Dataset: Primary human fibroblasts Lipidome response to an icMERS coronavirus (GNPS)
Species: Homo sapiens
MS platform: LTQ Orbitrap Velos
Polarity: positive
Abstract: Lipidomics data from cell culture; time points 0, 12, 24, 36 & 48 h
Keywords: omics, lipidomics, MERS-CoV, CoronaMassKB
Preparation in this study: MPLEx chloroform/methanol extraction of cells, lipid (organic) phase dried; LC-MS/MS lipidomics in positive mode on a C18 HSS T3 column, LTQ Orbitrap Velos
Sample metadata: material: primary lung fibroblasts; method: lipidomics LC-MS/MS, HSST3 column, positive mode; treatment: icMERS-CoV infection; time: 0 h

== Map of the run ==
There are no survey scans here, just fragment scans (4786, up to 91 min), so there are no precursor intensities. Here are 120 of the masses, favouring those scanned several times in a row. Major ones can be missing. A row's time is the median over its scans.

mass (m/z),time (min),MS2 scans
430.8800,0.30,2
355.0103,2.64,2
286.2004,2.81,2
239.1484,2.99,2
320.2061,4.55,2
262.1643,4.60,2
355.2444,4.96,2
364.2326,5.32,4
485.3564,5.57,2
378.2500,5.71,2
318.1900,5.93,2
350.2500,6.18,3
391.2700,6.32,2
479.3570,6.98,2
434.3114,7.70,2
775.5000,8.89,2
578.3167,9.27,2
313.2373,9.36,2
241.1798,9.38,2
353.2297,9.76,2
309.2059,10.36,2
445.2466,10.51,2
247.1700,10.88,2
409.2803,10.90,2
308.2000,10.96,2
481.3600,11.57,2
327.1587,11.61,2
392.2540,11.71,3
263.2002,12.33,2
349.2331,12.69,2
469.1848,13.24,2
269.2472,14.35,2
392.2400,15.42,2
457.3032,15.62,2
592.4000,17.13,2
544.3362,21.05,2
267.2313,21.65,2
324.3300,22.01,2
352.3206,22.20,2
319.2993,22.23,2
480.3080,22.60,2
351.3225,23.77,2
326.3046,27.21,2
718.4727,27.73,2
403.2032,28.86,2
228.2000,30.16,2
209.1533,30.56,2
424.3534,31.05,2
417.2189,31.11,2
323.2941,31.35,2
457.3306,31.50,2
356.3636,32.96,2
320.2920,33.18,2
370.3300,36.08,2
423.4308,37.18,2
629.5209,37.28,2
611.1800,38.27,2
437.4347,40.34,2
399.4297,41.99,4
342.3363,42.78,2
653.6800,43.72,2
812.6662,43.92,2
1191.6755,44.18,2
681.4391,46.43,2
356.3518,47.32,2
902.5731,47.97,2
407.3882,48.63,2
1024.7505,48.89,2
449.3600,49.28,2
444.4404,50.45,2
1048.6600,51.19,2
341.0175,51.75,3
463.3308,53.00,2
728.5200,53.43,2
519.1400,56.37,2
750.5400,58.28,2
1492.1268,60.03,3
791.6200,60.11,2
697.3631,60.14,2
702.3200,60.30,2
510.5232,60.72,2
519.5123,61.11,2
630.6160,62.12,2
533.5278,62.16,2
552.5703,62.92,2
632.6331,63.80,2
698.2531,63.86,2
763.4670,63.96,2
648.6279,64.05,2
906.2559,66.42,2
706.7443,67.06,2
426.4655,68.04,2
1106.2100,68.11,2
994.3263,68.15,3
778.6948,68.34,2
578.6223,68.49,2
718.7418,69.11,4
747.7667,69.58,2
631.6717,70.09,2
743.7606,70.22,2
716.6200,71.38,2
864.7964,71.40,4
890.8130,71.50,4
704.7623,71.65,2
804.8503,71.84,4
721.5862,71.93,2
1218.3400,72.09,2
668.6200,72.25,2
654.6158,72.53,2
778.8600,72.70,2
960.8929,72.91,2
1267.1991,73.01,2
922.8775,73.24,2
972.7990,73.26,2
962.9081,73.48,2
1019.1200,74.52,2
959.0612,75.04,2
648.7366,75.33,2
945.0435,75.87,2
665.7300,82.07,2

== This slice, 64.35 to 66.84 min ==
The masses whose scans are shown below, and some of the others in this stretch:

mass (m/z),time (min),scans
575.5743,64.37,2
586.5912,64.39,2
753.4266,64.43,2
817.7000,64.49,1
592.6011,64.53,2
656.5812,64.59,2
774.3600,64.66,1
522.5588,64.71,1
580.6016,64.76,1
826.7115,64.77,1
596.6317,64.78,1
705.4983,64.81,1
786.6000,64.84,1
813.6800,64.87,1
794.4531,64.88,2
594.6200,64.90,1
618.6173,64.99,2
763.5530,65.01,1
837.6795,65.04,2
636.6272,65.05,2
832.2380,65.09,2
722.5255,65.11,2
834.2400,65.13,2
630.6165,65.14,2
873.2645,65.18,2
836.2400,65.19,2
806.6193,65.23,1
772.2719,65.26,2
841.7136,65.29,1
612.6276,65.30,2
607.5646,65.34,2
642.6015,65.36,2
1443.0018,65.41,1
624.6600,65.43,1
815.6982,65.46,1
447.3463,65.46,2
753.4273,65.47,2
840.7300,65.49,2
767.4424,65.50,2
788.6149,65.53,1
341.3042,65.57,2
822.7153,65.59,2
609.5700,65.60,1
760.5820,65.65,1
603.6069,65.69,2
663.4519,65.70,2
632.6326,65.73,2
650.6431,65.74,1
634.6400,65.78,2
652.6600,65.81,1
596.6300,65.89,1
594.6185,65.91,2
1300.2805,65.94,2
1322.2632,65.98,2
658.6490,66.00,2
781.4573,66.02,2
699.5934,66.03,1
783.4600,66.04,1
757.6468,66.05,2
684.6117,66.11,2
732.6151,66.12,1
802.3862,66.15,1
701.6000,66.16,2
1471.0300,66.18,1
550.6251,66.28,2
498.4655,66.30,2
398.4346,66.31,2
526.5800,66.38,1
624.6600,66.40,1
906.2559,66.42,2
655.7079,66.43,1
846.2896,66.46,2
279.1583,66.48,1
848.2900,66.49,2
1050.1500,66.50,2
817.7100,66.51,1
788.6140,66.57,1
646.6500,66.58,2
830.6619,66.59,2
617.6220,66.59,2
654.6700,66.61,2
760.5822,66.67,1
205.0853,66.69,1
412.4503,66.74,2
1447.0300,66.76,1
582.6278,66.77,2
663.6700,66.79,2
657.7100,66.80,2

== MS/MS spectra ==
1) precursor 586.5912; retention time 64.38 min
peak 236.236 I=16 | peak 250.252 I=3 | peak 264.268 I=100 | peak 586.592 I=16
Likely formula C40H79NO3 ([M+H-2H2O]+, ion C40H76NO+). Likely class: Sphingolipids.
Peak assignments:
  236.236: C16H30N+
  264.268: C18H34N+
  586.592: precursor

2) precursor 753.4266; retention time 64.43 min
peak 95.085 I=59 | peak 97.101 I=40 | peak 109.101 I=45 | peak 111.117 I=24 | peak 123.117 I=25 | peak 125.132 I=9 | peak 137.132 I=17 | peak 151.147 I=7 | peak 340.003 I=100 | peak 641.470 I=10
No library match. Formula: undetermined. Small ions: 125.132 C9H17+, 123.117 C9H15+, 111.117 C8H15+, 109.101 C8H13+, 97.101 C7H13+, 95.085 C7H11+.

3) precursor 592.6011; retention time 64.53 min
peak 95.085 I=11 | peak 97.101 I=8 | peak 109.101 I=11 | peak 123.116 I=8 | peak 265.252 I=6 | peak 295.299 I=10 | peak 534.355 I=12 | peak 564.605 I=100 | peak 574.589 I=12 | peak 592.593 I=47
Composition C39H78NO2+; not identified further.
Peak assignments:
  95.085: C7H11+
  97.101: C7H13+
  109.101: C8H13+
  123.116: C9H15+
  265.252: C18H33O+
  295.299: C20H39O+
  564.605: C38H78NO+
  574.589: C39H76NO+

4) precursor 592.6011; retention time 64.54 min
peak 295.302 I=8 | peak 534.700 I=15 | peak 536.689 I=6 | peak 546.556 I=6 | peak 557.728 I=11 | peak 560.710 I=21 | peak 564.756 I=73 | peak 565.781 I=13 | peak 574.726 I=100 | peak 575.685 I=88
Composition C39H78NO2+; not identified further. This scan alone may not settle the call.

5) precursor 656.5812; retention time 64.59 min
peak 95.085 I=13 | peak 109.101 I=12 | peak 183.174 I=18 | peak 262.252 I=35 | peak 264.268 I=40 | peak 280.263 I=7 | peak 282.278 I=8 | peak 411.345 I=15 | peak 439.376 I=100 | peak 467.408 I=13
Composition C39H78NO6+; not identified further.
Peak assignments:
  95.085: C7H11+
  109.101: C8H13+
  183.174: C12H23O+
  262.252: C18H32N+
  264.268: C18H34N+
  280.263: C18H34NO+
  282.278: C18H36NO+
  411.345: C25H47O4+
  439.376: C27H51O4+
  467.408: C29H55O4+

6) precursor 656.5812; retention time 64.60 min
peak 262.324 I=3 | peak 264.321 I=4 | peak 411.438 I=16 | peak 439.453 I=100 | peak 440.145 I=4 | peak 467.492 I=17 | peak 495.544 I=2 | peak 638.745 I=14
Tentative composition C39H78NO6+.
Peak assignments:
  439.453: C29H59O2+

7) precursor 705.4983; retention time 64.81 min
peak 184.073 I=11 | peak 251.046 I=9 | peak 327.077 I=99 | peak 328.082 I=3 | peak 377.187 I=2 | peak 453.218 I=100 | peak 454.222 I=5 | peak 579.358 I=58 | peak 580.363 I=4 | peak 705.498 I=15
Tentative composition C45H70O4P+.
Peak assignments:
  251.046: C12H12O4P+
  453.218: C27H34O4P+
  579.358: C36H52O4P+
  705.498: precursor
Possible structures for C45H69O4P [M+H]+ (probability):
  tris(2-nonylphenyl) phosphate, CCCCCCCCCc1ccccc1OP(=O)(Oc1ccccc1CCCCCCCCC)Oc1ccccc1CCCCCCCCC, p=0.09
  tris[2-(7-methyloctyl)phenyl] phosphate, CC(C)CCCCCCc1ccccc1OP(=O)(Oc1ccccc1CCCCCCC(C)C)Oc1ccccc1CCCCCCC(C)C, p=0.07
  tris(4-nonylphenyl) phosphate, CCCCCCCCCc1ccc(OP(=O)(Oc2ccc(CCCCCCCCC)cc2)Oc2ccc(CCCCCCCCC)cc2)cc1, p=0.07
  CCCCCCC(C)(C)c1ccc(OP(=O)(Oc2ccc(C(C)(C)CCCCCC)cc2)Oc2ccc(C(C)(C)CCCCCC)cc2)cc1 (in silico), p=0.04
  something else, p=0.73

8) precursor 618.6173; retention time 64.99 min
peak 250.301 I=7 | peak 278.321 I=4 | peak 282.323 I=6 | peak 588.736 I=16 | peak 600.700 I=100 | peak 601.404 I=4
Composition C41H80NO2+; not identified further. This scan alone may not settle the call. Much of the strong signal is not assigned to this ion.

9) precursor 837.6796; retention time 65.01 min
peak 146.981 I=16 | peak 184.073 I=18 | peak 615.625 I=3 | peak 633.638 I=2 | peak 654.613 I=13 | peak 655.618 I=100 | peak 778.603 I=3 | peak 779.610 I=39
Composition C47H95N2NaO6P+; not identified further.
Peak assignments:
  146.981: C2H5NaO4P+

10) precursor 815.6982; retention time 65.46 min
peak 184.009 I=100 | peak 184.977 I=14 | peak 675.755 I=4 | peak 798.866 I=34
Tentative composition C47H96N2O6P+. Much of the strong signal is not assigned to this ion.

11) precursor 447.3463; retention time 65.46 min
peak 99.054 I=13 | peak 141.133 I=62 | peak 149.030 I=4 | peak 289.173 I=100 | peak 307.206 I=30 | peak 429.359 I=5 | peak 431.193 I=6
Tentative composition C28H47O4+. Much of the strong signal is not assigned to this ion.

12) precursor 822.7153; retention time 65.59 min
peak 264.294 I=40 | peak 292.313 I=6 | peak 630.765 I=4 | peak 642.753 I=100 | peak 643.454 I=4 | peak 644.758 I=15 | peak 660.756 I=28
Composition C50H96NO7+; not identified further. This scan alone may not settle the call. Much of the strong signal is not assigned to this ion.

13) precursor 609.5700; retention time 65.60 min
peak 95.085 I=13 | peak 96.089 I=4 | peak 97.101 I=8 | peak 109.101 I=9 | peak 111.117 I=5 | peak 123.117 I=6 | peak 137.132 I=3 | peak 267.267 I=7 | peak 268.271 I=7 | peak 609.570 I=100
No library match. Formula: undetermined. Small ions: 137.132 C10H17+, 123.117 C9H15+, 111.117 C8H15+, 109.101 C8H13+, 97.101 C7H13+, 95.085 C7H11+.

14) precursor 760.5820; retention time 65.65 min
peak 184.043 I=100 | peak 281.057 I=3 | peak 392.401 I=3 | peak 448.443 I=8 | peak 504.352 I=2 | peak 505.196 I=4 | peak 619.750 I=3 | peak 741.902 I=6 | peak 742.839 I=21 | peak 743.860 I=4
Tentative composition C42H83NO8P+. This scan alone may not settle the call.

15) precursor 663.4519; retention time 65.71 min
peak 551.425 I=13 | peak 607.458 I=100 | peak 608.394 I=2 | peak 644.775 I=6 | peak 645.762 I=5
[M+H]+ of C42H63O4P, probably Tris(2,4-di-tert-butylphenyl)phosphate, CC(C)(C)c1ccc(OP(=O)(Oc2ccc(C(C)(C)C)cc2C(C)(C)C)Oc2ccc(C(C)(C)C)cc2C(C)(C)C)c(C(C)(C)C)c1. This scan alone may not settle the call.
Possible structures for C42H63O4P [M+H]+ (probability):
  Tris(2,4-di-tert-butylphenyl)phosphate, CC(C)(C)c1ccc(OP(=O)(Oc2ccc(C(C)(C)C)cc2C(C)(C)C)Oc2ccc(C(C)(C)C)cc2C(C)(C)C)c(C(C)(C)C)c1, p=0.74
  tris(3,5-ditert-butylphenyl) phosphate, CC(C)(C)c1cc(OP(=O)(Oc2cc(C(C)(C)C)cc(C(C)(C)C)c2)Oc2cc(C(C)(C)C)cc(C(C)(C)C)c2)cc(C(C)(C)C)c1, p=0.04
  something else, p=0.22

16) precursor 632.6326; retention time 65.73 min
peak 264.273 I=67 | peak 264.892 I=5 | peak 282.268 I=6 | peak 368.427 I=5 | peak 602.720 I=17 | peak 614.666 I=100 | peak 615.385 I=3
Composition C42H82NO2+; not identified further. This scan alone may not settle the call. Much of the strong signal is not assigned to this ion.

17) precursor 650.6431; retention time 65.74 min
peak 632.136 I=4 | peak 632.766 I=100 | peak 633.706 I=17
Composition C42H84NO3+; not identified further. This scan alone may not settle the call. Much of the strong signal is not assigned to this ion.

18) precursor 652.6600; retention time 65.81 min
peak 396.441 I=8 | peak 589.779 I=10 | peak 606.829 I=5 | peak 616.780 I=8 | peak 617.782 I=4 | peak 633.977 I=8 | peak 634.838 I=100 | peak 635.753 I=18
Reads as inorganic or metal-containing ion. This scan alone may not settle the call.

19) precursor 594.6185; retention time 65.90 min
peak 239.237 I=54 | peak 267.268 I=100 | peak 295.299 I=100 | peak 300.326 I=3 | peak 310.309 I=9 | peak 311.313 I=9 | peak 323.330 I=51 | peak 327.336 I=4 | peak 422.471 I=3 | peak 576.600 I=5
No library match. Tentative formulas, best first: C39H80NO2+ 0.43.

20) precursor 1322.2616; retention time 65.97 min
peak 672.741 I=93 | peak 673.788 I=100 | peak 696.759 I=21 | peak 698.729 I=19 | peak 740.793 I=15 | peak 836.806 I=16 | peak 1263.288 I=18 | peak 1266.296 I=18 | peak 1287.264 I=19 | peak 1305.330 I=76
Tentative composition C84H166N2NaO6+. This ion alone may not settle the call. Much of the strong signal is not assigned to this ion.

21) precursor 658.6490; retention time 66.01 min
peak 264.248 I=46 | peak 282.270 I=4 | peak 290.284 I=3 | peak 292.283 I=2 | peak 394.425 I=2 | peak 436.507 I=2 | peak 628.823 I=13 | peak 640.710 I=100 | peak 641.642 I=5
Composition C44H84NO2+; not identified further. This scan alone may not settle the call. Much of the strong signal is not assigned to this ion.

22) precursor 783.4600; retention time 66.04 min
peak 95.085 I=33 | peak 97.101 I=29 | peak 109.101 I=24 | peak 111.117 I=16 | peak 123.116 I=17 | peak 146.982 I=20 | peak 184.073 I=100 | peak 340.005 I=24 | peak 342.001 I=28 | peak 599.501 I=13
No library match. Formula: undetermined. Small ions: 111.117 C8H15+, 109.101 C8H13+, 97.101 C7H13+, 95.085 C7H11+.

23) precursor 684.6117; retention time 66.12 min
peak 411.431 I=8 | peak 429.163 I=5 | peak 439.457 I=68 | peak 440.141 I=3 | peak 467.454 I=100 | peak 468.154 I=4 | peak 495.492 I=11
Composition C41H82NO6+; not identified further. This scan alone may not settle the call.

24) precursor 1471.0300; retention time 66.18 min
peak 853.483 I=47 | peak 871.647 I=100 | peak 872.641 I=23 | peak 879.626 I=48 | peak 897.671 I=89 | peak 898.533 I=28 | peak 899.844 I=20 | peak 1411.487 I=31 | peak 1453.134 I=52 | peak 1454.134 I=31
Tentative composition C81H150NO17P2+. This ion alone may not settle the call. Much of the strong signal is not assigned to this ion.

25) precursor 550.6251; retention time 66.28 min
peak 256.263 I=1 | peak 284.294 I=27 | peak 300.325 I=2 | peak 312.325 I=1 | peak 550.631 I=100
Tentative composition C38H80N+.

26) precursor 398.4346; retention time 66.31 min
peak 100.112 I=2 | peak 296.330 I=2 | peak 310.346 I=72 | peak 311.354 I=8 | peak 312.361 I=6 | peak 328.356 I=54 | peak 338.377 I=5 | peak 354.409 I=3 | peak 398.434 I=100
Tentative composition C26H56NO+. This scan alone may not settle the call.
Peak assignments:
  310.346: C21H44N+
  312.361: C21H46N+
  328.356: C21H46NO+
  338.377: C23H48N+
  398.434: precursor

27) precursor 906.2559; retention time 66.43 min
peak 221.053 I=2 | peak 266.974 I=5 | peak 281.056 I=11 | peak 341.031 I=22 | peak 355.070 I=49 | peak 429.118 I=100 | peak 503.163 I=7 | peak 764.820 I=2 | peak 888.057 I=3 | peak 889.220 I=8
Reads as siloxane background ion. This scan alone may not settle the call.

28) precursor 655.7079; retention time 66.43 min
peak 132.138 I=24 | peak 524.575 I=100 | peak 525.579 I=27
Reads as inorganic or metal-containing ion.

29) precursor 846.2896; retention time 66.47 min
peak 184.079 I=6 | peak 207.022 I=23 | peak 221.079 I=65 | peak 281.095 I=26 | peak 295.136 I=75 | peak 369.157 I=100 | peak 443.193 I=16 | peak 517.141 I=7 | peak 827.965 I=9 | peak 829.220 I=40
Reads as siloxane background ion. This scan alone may not settle the call.

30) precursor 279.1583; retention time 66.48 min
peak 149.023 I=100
Likely formula C16H22O4 ([M+H]+, ion C16H23O4+). Likely class: Benzene and substituted derivatives. This scan alone may not settle the call.
Peak assignments:
  149.023: C8H5O3+

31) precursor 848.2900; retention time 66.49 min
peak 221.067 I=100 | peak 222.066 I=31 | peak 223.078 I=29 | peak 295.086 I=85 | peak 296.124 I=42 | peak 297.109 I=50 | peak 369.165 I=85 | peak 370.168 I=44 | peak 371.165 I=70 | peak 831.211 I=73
Reads as siloxane background ion. This scan alone may not settle the call.

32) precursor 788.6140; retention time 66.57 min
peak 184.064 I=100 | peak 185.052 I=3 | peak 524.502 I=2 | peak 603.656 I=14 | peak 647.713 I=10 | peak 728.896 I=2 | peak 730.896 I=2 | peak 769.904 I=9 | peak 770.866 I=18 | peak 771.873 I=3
Tentative composition C44H87NO8P+.

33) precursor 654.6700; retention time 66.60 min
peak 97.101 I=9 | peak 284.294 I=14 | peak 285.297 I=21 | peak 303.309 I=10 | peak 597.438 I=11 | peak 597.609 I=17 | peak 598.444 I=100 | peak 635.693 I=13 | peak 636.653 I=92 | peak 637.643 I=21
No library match. Formula: undetermined. Neutral losses: NH3 to 637.643. Small ions: 97.101 C7H13+.

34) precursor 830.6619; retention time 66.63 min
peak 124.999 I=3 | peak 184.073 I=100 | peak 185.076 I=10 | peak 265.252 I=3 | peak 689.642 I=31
Composition C47H93NO8P+; not identified further. Likely class: Glycerophospholipids.
Peak assignments:
  184.073: C5H15NO4P+
  689.642: C45H85O4+

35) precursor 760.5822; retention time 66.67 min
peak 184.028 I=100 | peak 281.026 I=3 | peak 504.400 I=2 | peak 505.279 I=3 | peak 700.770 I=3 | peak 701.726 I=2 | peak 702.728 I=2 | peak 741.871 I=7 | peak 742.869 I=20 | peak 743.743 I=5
Tentative composition C42H83NO8P+. This scan alone may not settle the call.

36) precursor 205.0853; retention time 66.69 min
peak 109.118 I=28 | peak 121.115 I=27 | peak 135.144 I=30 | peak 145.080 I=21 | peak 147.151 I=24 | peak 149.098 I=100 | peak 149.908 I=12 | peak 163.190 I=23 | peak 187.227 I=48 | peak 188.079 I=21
Tentative composition C12H13O3+. This scan alone may not settle the call. Much of the strong signal is not assigned to this ion.

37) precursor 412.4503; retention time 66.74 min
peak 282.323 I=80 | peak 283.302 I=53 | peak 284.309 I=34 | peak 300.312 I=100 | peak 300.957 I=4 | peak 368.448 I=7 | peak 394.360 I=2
Composition C27H58NO+; not identified further. This scan alone may not settle the call. Much of the strong signal is not assigned to this ion.

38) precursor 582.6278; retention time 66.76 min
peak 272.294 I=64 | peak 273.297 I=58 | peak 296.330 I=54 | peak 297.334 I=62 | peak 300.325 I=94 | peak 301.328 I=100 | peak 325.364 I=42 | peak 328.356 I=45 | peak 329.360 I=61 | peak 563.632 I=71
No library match. Formula: undetermined.

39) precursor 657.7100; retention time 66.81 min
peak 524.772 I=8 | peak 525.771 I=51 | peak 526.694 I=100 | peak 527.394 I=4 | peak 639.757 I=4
Reads as inorganic or metal-containing ion. This scan alone may not settle the call.

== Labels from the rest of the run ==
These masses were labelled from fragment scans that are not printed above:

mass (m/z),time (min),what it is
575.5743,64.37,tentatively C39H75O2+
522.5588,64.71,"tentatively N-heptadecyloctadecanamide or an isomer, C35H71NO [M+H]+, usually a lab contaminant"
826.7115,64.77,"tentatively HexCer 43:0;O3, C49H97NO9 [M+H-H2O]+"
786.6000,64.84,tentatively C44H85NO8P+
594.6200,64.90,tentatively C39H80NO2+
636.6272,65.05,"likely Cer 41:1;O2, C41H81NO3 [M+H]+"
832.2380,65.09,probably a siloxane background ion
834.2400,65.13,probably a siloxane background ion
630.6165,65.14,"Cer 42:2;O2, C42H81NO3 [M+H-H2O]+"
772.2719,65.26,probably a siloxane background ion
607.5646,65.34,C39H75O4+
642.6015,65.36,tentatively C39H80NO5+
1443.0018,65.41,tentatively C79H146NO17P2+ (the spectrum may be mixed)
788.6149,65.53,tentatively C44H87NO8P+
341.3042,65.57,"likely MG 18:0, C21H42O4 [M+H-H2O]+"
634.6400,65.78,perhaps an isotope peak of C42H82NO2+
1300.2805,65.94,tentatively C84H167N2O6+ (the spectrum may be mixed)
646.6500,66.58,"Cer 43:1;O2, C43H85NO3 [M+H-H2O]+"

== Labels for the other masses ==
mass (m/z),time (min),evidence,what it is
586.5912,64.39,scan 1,probably C40H79NO3 [M+H-2H2O]+
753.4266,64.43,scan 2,unlabelled
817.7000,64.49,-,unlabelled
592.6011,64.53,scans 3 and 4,C39H78NO2+
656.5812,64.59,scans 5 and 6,C39H78NO6+
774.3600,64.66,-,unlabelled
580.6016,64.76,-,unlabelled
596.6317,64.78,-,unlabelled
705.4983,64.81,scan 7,tentatively C45H70O4P+
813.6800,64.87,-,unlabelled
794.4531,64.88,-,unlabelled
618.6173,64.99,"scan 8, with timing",probably [M+H-H2O]+ of the molecule that gives 636.6272 (likely Cer 41:1;O2)
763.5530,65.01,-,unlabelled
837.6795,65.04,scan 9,C47H95N2NaO6P+
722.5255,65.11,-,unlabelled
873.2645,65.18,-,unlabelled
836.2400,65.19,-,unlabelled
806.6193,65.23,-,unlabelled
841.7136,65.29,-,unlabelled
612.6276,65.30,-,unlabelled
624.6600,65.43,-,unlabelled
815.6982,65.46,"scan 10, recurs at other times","tentatively C47H96N2O6P+ (the spectrum may be mixed) (perhaps background, or a peak's tail)"
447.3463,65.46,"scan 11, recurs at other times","tentatively C28H47O4+ (the spectrum may be mixed) (perhaps background, or a peak's tail)"
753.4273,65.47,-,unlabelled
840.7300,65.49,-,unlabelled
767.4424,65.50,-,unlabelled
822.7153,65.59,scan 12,probably C50H96NO7+ (the spectrum may be mixed)
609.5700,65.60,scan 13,unlabelled
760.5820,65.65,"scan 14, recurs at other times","tentatively C42H83NO8P+ (perhaps background, or a peak's tail)"
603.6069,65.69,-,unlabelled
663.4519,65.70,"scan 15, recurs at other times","likely Tris(2,4-di-tert-butylphenyl)phosphate, C42H63O4P [M+H]+, usually a lab contaminant (perhaps background, or a peak's tail)"
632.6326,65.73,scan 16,probably C42H82NO2+ (the spectrum may be mixed)
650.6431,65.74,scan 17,probably C42H84NO3+ (the spectrum may be mixed)
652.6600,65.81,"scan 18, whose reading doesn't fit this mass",unlabelled
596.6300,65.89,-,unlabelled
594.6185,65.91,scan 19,unlabelled
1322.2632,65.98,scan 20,tentatively C84H166N2NaO6+ (the spectrum may be mixed)
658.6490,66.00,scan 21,probably C44H84NO2+ (the spectrum may be mixed)
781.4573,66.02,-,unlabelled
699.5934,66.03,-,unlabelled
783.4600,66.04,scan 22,unlabelled
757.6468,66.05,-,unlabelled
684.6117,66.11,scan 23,probably C41H82NO6+
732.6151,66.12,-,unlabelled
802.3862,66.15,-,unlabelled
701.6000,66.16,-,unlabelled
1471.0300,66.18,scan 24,tentatively C81H150NO17P2+ (the spectrum may be mixed)
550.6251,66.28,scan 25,tentatively C38H80N+
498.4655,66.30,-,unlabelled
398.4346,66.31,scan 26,tentatively C26H56NO+
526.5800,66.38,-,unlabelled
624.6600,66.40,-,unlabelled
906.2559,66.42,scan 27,probably a siloxane background ion
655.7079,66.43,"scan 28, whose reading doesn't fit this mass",unlabelled
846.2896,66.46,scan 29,probably a siloxane background ion
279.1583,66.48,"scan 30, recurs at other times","probably C16H22O4 [M+H]+ (perhaps background, or a peak's tail)"
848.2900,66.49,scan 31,probably a siloxane background ion
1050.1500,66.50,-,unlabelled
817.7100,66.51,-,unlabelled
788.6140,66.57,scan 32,tentatively C44H87NO8P+
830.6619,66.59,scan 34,C47H93NO8P+
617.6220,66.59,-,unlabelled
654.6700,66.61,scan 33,unlabelled
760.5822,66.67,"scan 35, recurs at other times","tentatively C42H83NO8P+ (perhaps background, or a peak's tail)"
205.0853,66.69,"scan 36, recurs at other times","tentatively C12H13O3+ (the spectrum may be mixed) (perhaps background, or a peak's tail)"
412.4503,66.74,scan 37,probably C27H58NO+ (the spectrum may be mixed)
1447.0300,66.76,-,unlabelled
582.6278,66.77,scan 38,unlabelled
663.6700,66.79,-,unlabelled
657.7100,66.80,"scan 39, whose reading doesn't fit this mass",unlabelled

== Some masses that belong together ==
- At 65.05 min, 2 masses probably come from one molecule, likely Cer 41:1;O2 (C41H81NO3): 636.6272 [M+H]+ and 618.6173 [M+H-H2O]+.